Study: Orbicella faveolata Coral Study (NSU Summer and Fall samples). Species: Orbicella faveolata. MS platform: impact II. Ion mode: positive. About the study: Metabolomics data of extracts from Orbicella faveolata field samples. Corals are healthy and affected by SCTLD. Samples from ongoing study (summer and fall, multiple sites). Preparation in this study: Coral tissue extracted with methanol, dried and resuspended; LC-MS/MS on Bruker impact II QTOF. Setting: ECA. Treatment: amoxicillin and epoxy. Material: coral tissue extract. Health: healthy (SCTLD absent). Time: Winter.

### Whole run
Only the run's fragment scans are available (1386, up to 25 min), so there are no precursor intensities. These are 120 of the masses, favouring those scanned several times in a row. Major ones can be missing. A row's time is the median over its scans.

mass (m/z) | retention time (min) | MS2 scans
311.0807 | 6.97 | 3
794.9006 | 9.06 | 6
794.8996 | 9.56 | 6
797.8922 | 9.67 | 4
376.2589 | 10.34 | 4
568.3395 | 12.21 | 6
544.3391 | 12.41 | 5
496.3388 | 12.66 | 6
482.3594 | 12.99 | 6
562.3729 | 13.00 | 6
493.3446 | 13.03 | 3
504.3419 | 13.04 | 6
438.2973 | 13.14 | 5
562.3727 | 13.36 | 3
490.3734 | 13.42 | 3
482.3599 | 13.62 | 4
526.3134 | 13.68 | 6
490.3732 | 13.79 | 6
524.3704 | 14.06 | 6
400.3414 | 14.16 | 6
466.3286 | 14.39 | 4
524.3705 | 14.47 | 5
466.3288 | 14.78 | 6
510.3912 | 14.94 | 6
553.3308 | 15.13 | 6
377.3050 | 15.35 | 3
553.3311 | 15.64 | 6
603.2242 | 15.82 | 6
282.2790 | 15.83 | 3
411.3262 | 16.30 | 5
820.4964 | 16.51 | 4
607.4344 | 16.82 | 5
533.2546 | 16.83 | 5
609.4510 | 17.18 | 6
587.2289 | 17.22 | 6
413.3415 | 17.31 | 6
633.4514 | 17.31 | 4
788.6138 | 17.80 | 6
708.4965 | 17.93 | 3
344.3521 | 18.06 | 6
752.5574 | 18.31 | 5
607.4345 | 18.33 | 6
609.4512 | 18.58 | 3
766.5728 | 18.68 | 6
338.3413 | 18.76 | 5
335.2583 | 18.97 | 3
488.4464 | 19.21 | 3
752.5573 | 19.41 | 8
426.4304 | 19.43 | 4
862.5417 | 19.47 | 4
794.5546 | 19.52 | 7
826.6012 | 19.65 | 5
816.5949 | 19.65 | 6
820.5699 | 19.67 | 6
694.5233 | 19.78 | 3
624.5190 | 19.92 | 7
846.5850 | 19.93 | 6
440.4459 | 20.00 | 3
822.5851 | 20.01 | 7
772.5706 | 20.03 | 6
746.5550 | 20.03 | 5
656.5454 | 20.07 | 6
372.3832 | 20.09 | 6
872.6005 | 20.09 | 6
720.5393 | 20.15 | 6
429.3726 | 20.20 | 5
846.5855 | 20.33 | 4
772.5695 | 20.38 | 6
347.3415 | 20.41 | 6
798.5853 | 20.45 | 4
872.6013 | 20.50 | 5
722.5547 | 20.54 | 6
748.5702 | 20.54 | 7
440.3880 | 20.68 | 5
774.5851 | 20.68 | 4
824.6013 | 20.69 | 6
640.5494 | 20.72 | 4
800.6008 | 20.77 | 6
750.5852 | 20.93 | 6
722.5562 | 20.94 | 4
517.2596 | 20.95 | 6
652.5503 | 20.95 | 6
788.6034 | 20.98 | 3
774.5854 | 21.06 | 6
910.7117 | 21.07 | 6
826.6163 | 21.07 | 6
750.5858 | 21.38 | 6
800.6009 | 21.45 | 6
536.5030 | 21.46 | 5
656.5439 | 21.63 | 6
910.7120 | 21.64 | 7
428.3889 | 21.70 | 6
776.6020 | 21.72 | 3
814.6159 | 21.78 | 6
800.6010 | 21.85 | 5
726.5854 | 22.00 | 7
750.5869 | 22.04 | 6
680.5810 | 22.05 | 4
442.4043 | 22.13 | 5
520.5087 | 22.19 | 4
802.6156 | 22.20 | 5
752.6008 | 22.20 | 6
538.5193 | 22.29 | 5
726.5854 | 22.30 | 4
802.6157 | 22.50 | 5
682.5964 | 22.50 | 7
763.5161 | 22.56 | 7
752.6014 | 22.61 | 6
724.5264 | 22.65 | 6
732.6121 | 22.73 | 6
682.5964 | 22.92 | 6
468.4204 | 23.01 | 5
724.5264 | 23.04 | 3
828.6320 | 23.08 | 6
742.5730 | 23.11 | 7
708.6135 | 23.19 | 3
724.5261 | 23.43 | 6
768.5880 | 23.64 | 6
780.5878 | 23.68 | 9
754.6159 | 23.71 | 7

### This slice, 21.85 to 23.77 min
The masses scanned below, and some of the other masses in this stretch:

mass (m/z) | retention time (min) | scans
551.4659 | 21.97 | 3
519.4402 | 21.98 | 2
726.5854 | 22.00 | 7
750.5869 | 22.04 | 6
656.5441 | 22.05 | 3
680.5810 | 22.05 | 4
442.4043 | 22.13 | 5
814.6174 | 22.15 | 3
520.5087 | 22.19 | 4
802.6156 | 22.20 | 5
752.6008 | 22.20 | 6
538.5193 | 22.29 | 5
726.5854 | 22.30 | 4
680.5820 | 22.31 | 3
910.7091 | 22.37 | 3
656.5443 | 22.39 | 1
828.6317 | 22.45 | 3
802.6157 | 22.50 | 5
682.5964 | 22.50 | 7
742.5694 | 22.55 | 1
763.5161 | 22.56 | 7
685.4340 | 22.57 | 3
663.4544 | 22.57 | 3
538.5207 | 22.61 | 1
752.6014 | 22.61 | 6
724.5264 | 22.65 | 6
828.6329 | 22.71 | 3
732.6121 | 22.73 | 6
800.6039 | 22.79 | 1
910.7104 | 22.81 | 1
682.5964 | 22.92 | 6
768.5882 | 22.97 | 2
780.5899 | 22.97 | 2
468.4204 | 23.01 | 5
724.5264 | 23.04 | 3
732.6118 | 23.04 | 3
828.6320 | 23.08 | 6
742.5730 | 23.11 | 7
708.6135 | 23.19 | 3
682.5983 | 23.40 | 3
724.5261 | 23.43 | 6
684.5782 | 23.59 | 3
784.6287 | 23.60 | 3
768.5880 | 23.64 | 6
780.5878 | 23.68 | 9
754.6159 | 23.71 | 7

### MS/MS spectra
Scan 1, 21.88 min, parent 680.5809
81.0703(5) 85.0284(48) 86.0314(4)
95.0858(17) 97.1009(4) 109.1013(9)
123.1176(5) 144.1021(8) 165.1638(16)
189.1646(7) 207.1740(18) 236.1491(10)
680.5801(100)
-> Candidate ion formulas, none certain: C41H78NO6+ 0.89. If C41H78NO6+: fragments: 236.1491 C10H22NO5+, 207.1740 C14H23O+, 189.1646 C14H21+, 165.1638 C12H21+, 123.1176 C9H15+, 109.1013 C8H13+, 97.1009 C7H13+, 95.0858 C7H11+, 85.0284 C4H5O2+, 81.0703 C6H9+.

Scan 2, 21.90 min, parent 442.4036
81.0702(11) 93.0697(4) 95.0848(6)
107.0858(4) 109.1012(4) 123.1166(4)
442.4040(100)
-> The ion is C30H52NO+. A better scan would help confirm this.
Peak formulas, by exact mass:
  m/z 442.4040 C30H52NO+ (precursor)
  m/z 123.1166 C9H15+
  m/z 109.1012 C8H13+
  m/z 107.0858 C8H11+
  m/z 95.0848 C7H11+
  m/z 93.0697 C7H9+
  m/z 81.0702 C6H9+

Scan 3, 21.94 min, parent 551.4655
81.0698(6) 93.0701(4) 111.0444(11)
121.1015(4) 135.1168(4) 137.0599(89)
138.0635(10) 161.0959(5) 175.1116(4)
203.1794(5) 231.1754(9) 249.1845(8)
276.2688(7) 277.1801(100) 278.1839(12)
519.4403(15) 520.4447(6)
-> Candidate ion formulas, none certain: C34H63O5+ 0.87. If C34H63O5+: assigned ions: 519.4403 C33H59O4+, 277.1801 C17H25O3+, 249.1845 C16H25O2+, 231.1754 C16H23O+, 203.1794 C15H23+, 161.0959 C11H13O+, 137.0599 C8H9O2+, 111.0444 C6H7O2+, 81.0698 C6H9+. Mass differences fit CH4O to 519.4403.

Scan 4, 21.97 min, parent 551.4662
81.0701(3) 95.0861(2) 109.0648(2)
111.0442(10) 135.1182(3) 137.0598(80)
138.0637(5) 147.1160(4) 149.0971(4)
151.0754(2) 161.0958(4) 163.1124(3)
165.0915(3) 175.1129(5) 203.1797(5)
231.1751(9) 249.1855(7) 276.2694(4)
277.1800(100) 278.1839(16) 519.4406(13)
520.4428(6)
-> Mass differences fit CH4O to 519.4406. Small ions: 111.0442 C6H7O2+.

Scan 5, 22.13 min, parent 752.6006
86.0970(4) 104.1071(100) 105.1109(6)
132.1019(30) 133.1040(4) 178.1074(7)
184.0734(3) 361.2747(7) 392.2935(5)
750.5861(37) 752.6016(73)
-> Tentative composition C44H82NO8+.
Peak formulas, by exact mass:
  m/z 752.6016 C44H82NO8+ (precursor)
  m/z 392.2935 C27H38NO+
  m/z 361.2747 C23H37O3+
  m/z 178.1074 C7H16NO4+
  m/z 132.1019 C6H14NO2+
  m/z 104.1071 C5H14NO+

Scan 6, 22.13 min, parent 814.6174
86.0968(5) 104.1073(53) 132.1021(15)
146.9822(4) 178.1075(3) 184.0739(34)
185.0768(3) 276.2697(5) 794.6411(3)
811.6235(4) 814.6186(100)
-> Small ions: 132.1021 C6H14NO2+, 104.1073 C5H14NO+, 86.0968 C5H12N+.

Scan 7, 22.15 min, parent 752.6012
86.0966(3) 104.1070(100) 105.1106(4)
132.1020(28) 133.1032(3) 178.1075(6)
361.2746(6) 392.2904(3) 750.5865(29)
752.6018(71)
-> Tentative composition C44H82NO8+.
Peak formulas, by exact mass:
  m/z 752.6018 C44H82NO8+ (precursor)
  m/z 361.2746 C23H37O3+
  m/z 178.1075 C7H16NO4+
  m/z 132.1020 C6H14NO2+
  m/z 104.1070 C5H14NO+

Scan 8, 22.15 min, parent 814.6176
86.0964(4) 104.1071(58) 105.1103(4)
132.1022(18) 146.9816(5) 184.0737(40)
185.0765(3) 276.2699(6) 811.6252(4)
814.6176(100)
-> Small ions: 132.1022 C6H14NO2+, 104.1071 C5H14NO+, 86.0964 C5H12N+.

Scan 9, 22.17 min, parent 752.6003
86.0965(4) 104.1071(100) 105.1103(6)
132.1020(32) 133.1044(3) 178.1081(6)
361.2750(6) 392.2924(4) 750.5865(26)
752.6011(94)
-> Tentative composition C44H82NO8+.
Peak formulas, by exact mass:
  m/z 752.6011 C44H82NO8+ (precursor)
  m/z 361.2750 C23H37O3+
  m/z 178.1081 C7H16NO4+
  m/z 132.1020 C6H14NO2+
  m/z 104.1071 C5H14NO+
  m/z 86.0965 C5H12N+

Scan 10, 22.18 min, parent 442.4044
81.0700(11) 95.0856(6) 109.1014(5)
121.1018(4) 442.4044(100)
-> Tentative composition C30H52NO+.
Peak formulas, by exact mass:
  m/z 442.4044 C30H52NO+ (precursor)
  m/z 121.1018 C9H13+
  m/z 109.1014 C8H13+
  m/z 95.0856 C7H11+
  m/z 81.0700 C6H9+

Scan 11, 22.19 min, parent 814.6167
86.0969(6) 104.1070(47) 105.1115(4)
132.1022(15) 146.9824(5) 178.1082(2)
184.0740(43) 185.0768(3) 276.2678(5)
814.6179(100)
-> Small ions: 132.1022 C6H14NO2+, 104.1070 C5H14NO+, 86.0969 C5H12N+.

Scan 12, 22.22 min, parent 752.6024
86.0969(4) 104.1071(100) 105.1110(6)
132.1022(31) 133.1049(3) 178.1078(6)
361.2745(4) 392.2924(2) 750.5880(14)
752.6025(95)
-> Tentative composition C44H82NO8+.
Peak formulas, by exact mass:
  m/z 752.6025 C44H82NO8+ (precursor)
  m/z 178.1078 C7H16NO4+
  m/z 132.1022 C6H14NO2+
  m/z 104.1071 C5H14NO+

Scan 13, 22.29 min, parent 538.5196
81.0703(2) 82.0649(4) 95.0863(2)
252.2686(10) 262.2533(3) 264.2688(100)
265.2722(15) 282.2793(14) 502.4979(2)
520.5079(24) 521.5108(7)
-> Fragments are those of a ceramide. Mass fits Cer 18:1;O2/16:0, C34H67NO3, as [M+H]+. Double-bond positions are not determined.
Peak formulas, by exact mass:
  m/z 520.5079 C34H66NO2+ (loss of H2O)
  m/z 282.2793 C18H36NO+
  m/z 264.2688 C18H34N+
  m/z 252.2686 C17H34N+
  m/z 82.0649 C5H8N+

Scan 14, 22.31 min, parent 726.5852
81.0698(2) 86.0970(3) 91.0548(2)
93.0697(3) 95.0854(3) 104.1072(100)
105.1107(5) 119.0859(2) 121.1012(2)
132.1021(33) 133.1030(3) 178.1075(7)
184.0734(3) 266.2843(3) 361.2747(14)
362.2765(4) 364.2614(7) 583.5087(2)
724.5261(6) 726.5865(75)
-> Likely formula C42H79NO8 ([M+H]+, ion C42H80NO8+).
Peak formulas, by exact mass:
  m/z 726.5865 C42H80NO8+ (precursor)
  m/z 361.2747 C23H37O3+
  m/z 178.1075 C7H16NO4+
  m/z 132.1021 C6H14NO2+
  m/z 104.1072 C5H14NO+

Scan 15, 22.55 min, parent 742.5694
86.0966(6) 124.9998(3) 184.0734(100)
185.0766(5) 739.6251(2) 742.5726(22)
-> [M+H]+ of PC O-34:3, C42H80NO7P (rule-based lipid annotation). Sum composition; the individual chains are not resolved.
Peak formulas, by exact mass:
  m/z 742.5726 C42H81NO7P+ (precursor)
  m/z 184.0734 C5H15NO4P+
  m/z 86.0966 C5H12N+

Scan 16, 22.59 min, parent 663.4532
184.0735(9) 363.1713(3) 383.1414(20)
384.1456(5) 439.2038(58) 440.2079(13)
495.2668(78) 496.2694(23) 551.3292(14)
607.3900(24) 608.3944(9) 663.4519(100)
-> Tris(2,4-di-tert-butylphenyl)phosphate, C42H63O4P, [M+H]+, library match (level 2). SMILES CC(C)(C)c1ccc(OP(=O)(Oc2ccc(C(C)(C)C)cc2C(C)(C)C)Oc2ccc(C(C)(C)C)cc2C(C)(C)C)c(C(C)(C)C)c1.
Peak formulas, by exact mass:
  m/z 663.4519 C42H64O4P+ (precursor)
  m/z 607.3900 C38H56O4P+ (loss of C4H8)
  m/z 551.3292 C34H48O4P+ (loss of C8H16)
  m/z 495.2668 C30H40O4P+ (loss of C12H24)
  m/z 439.2038 C26H32O4P+
  m/z 383.1414 C22H24O4P+

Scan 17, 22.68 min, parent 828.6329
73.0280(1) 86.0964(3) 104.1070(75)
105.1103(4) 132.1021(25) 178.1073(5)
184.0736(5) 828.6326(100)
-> Tentative composition C50H86NO8+.
Peak formulas, by exact mass:
  m/z 828.6326 C50H86NO8+ (precursor)
  m/z 178.1073 C7H16NO4+
  m/z 132.1021 C6H14NO2+
  m/z 104.1070 C5H14NO+

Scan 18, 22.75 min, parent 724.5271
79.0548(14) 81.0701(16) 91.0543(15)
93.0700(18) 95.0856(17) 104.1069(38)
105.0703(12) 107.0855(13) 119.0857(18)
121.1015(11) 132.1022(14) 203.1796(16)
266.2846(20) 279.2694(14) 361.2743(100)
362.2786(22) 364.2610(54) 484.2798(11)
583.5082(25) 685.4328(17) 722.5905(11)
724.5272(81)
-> The ion is C41H75NO7P+. Class: Glycerophospholipids.
Peak formulas, by exact mass:
  m/z 724.5272 C41H75NO7P+ (precursor)
  m/z 583.5082 C39H67O3+ (loss of C2H8NO4P)
  m/z 364.2610 C18H39NO4P+
  m/z 361.2743 C23H37O3+
  m/z 279.2694 C19H35O+
  m/z 266.2846 C18H36N+
  m/z 203.1796 C15H23+
  m/z 132.1022 C6H14NO2+
  m/z 121.1015 C9H13+
  m/z 119.0857 C9H11+
  m/z 107.0855 C8H11+
  m/z 105.0703 C8H9+
  m/z 104.1069 C5H14NO+
  m/z 95.0856 C7H11+
  m/z 93.0700 C7H9+
  m/z 91.0543 C7H7+
  m/z 81.0701 C6H9+
  m/z 79.0548 C6H7+

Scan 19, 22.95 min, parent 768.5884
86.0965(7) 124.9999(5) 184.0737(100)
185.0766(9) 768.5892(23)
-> Lipid: PC O-36:4 (C44H82NO7P, [M+H]+). Sum composition; the individual chains are not resolved.
Peak formulas, by exact mass:
  m/z 768.5892 C44H83NO7P+ (precursor)
  m/z 184.0737 C5H15NO4P+
  m/z 124.9999 C2H6O4P+
  m/z 86.0965 C5H12N+

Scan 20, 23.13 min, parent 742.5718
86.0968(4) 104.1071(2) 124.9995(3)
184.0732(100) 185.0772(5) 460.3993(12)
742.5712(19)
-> [M+H]+ of PC O-34:3, C42H80NO7P (rule-based lipid annotation). Only the total of carbons and double bonds is known.
Peak formulas, by exact mass:
  m/z 742.5712 C42H81NO7P+ (precursor)
  m/z 184.0732 C5H15NO4P+
  m/z 86.0968 C5H12N+

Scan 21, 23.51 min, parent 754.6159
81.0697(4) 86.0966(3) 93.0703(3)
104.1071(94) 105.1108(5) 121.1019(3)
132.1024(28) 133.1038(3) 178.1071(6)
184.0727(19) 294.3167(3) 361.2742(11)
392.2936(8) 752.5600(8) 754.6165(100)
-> Tentative composition C44H84NO8+.
Peak formulas, by exact mass:
  m/z 754.6165 C44H84NO8+ (precursor)
  m/z 392.2936 C27H38NO+
  m/z 361.2742 C23H37O3+
  m/z 178.1071 C7H16NO4+
  m/z 132.1024 C6H14NO2+
  m/z 104.1071 C5H14NO+
  m/z 81.0697 C6H9+

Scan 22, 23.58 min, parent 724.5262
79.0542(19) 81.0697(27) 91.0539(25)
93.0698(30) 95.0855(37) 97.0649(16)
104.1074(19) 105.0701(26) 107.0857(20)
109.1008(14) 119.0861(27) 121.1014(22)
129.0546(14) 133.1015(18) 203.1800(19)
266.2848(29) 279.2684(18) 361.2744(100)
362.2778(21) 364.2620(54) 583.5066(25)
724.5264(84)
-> The ion is C41H75NO7P+.
Peak formulas, by exact mass:
  m/z 724.5264 C41H75NO7P+ (precursor)
  m/z 583.5066 C39H67O3+ (loss of C2H8NO4P)
  m/z 361.2744 C23H37O3+
  m/z 279.2684 C19H35O+
  m/z 266.2848 C18H36N+
  m/z 203.1800 C15H23+
  m/z 133.1015 C10H13+
  m/z 129.0546 C6H9O3+
  m/z 121.1014 C9H13+
  m/z 119.0861 C9H11+
  m/z 109.1008 C8H13+
  m/z 107.0857 C8H11+
  m/z 105.0701 C8H9+
  m/z 104.1074 C5H14NO+
  m/z 97.0649 C6H9O+
  m/z 95.0855 C7H11+
  m/z 93.0698 C7H9+
  m/z 91.0539 C7H7+
  m/z 81.0697 C6H9+
  m/z 79.0542 C6H7+

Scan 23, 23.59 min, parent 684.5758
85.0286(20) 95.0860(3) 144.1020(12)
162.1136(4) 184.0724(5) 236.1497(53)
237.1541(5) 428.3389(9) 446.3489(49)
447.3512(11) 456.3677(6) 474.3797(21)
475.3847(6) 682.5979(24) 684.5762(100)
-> DGTS 30:0, C40H77NO7, [M+H]+; DGTS or DGTA betaine lipid by its class-specific fragments. Only the total of carbons and double bonds is known.
Peak formulas, by exact mass:
  m/z 684.5762 C40H78NO7+ (precursor)
  m/z 474.3797 C26H52NO6+
  m/z 456.3677 C26H50NO5+
  m/z 446.3489 C24H48NO6+
  m/z 428.3389 C24H46NO5+
  m/z 236.1497 C10H22NO5+
  m/z 162.1136 C7H16NO3+
  m/z 144.1020 C7H14NO2+
  m/z 95.0860 C7H11+
  m/z 85.0286 C4H5O2+

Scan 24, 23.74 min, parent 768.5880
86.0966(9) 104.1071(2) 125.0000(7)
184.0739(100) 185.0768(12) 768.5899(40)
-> ether phosphatidylcholine; PC O-36:4; C44H82NO7P; [M+H]+. Sum composition; the individual chains are not resolved.
Peak formulas, by exact mass:
  m/z 768.5899 C44H83NO7P+ (precursor)
  m/z 184.0739 C5H15NO4P+
  m/z 125.0000 C2H6O4P+
  m/z 86.0966 C5H12N+

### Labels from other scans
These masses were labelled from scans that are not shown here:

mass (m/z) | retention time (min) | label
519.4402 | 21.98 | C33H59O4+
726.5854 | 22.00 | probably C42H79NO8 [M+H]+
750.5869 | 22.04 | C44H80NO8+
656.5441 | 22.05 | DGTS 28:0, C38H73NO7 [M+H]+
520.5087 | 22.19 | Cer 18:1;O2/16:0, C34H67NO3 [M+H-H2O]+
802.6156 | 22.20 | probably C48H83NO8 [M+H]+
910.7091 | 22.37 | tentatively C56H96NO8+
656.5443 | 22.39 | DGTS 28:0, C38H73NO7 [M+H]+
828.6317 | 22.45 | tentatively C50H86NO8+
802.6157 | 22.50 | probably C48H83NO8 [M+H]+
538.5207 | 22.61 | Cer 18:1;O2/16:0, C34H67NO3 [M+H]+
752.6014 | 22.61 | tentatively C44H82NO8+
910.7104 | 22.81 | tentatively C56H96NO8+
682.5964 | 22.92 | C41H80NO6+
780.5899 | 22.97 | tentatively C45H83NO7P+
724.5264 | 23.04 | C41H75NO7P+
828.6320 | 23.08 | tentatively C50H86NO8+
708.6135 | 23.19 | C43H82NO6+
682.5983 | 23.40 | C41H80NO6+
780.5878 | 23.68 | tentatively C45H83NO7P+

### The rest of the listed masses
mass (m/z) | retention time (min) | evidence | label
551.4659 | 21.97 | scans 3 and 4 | unlabelled
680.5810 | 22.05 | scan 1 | unlabelled
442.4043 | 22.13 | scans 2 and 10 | probably C30H52NO+
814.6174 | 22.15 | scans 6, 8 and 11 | unlabelled
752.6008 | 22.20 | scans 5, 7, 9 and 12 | tentatively C44H82NO8+
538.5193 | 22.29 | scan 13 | Cer 18:1;O2/16:0, C34H67NO3 [M+H]+
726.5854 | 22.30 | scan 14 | probably C42H79NO8 [M+H]+
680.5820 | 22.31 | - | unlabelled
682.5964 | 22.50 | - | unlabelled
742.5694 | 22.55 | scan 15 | PC O-34:3, C42H80NO7P [M+H]+
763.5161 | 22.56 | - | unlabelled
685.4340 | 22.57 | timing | probably [M+Na]+ of the molecule that gives 663.4544 (putatively Tris(2,4-di-tert-butylphenyl)phosphate), usually a lab contaminant
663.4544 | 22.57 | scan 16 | putatively Tris(2,4-di-tert-butylphenyl)phosphate, C42H63O4P [M+H]+, usually a lab contaminant
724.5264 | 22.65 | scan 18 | C41H75NO7P+
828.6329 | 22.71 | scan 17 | tentatively C50H86NO8+
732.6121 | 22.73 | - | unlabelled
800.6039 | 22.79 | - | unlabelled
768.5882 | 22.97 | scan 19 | PC O-36:4, C44H82NO7P [M+H]+
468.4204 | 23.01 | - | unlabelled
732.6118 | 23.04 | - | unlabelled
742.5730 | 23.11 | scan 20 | PC O-34:3, C42H80NO7P [M+H]+
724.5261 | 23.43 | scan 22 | C41H75NO7P+
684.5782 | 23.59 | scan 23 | DGTS 30:0, C40H77NO7 [M+H]+
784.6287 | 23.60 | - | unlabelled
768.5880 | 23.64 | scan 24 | PC O-36:4, C44H82NO7P [M+H]+
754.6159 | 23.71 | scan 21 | tentatively C44H84NO8+

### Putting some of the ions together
- At 22.57 min, 2 masses probably come from one molecule, putatively Tris(2,4-di-tert-butylphenyl)phosphate (C42H63O4P), usually a lab contaminant: 663.4544 [M+H]+ and 685.4340 [M+Na]+.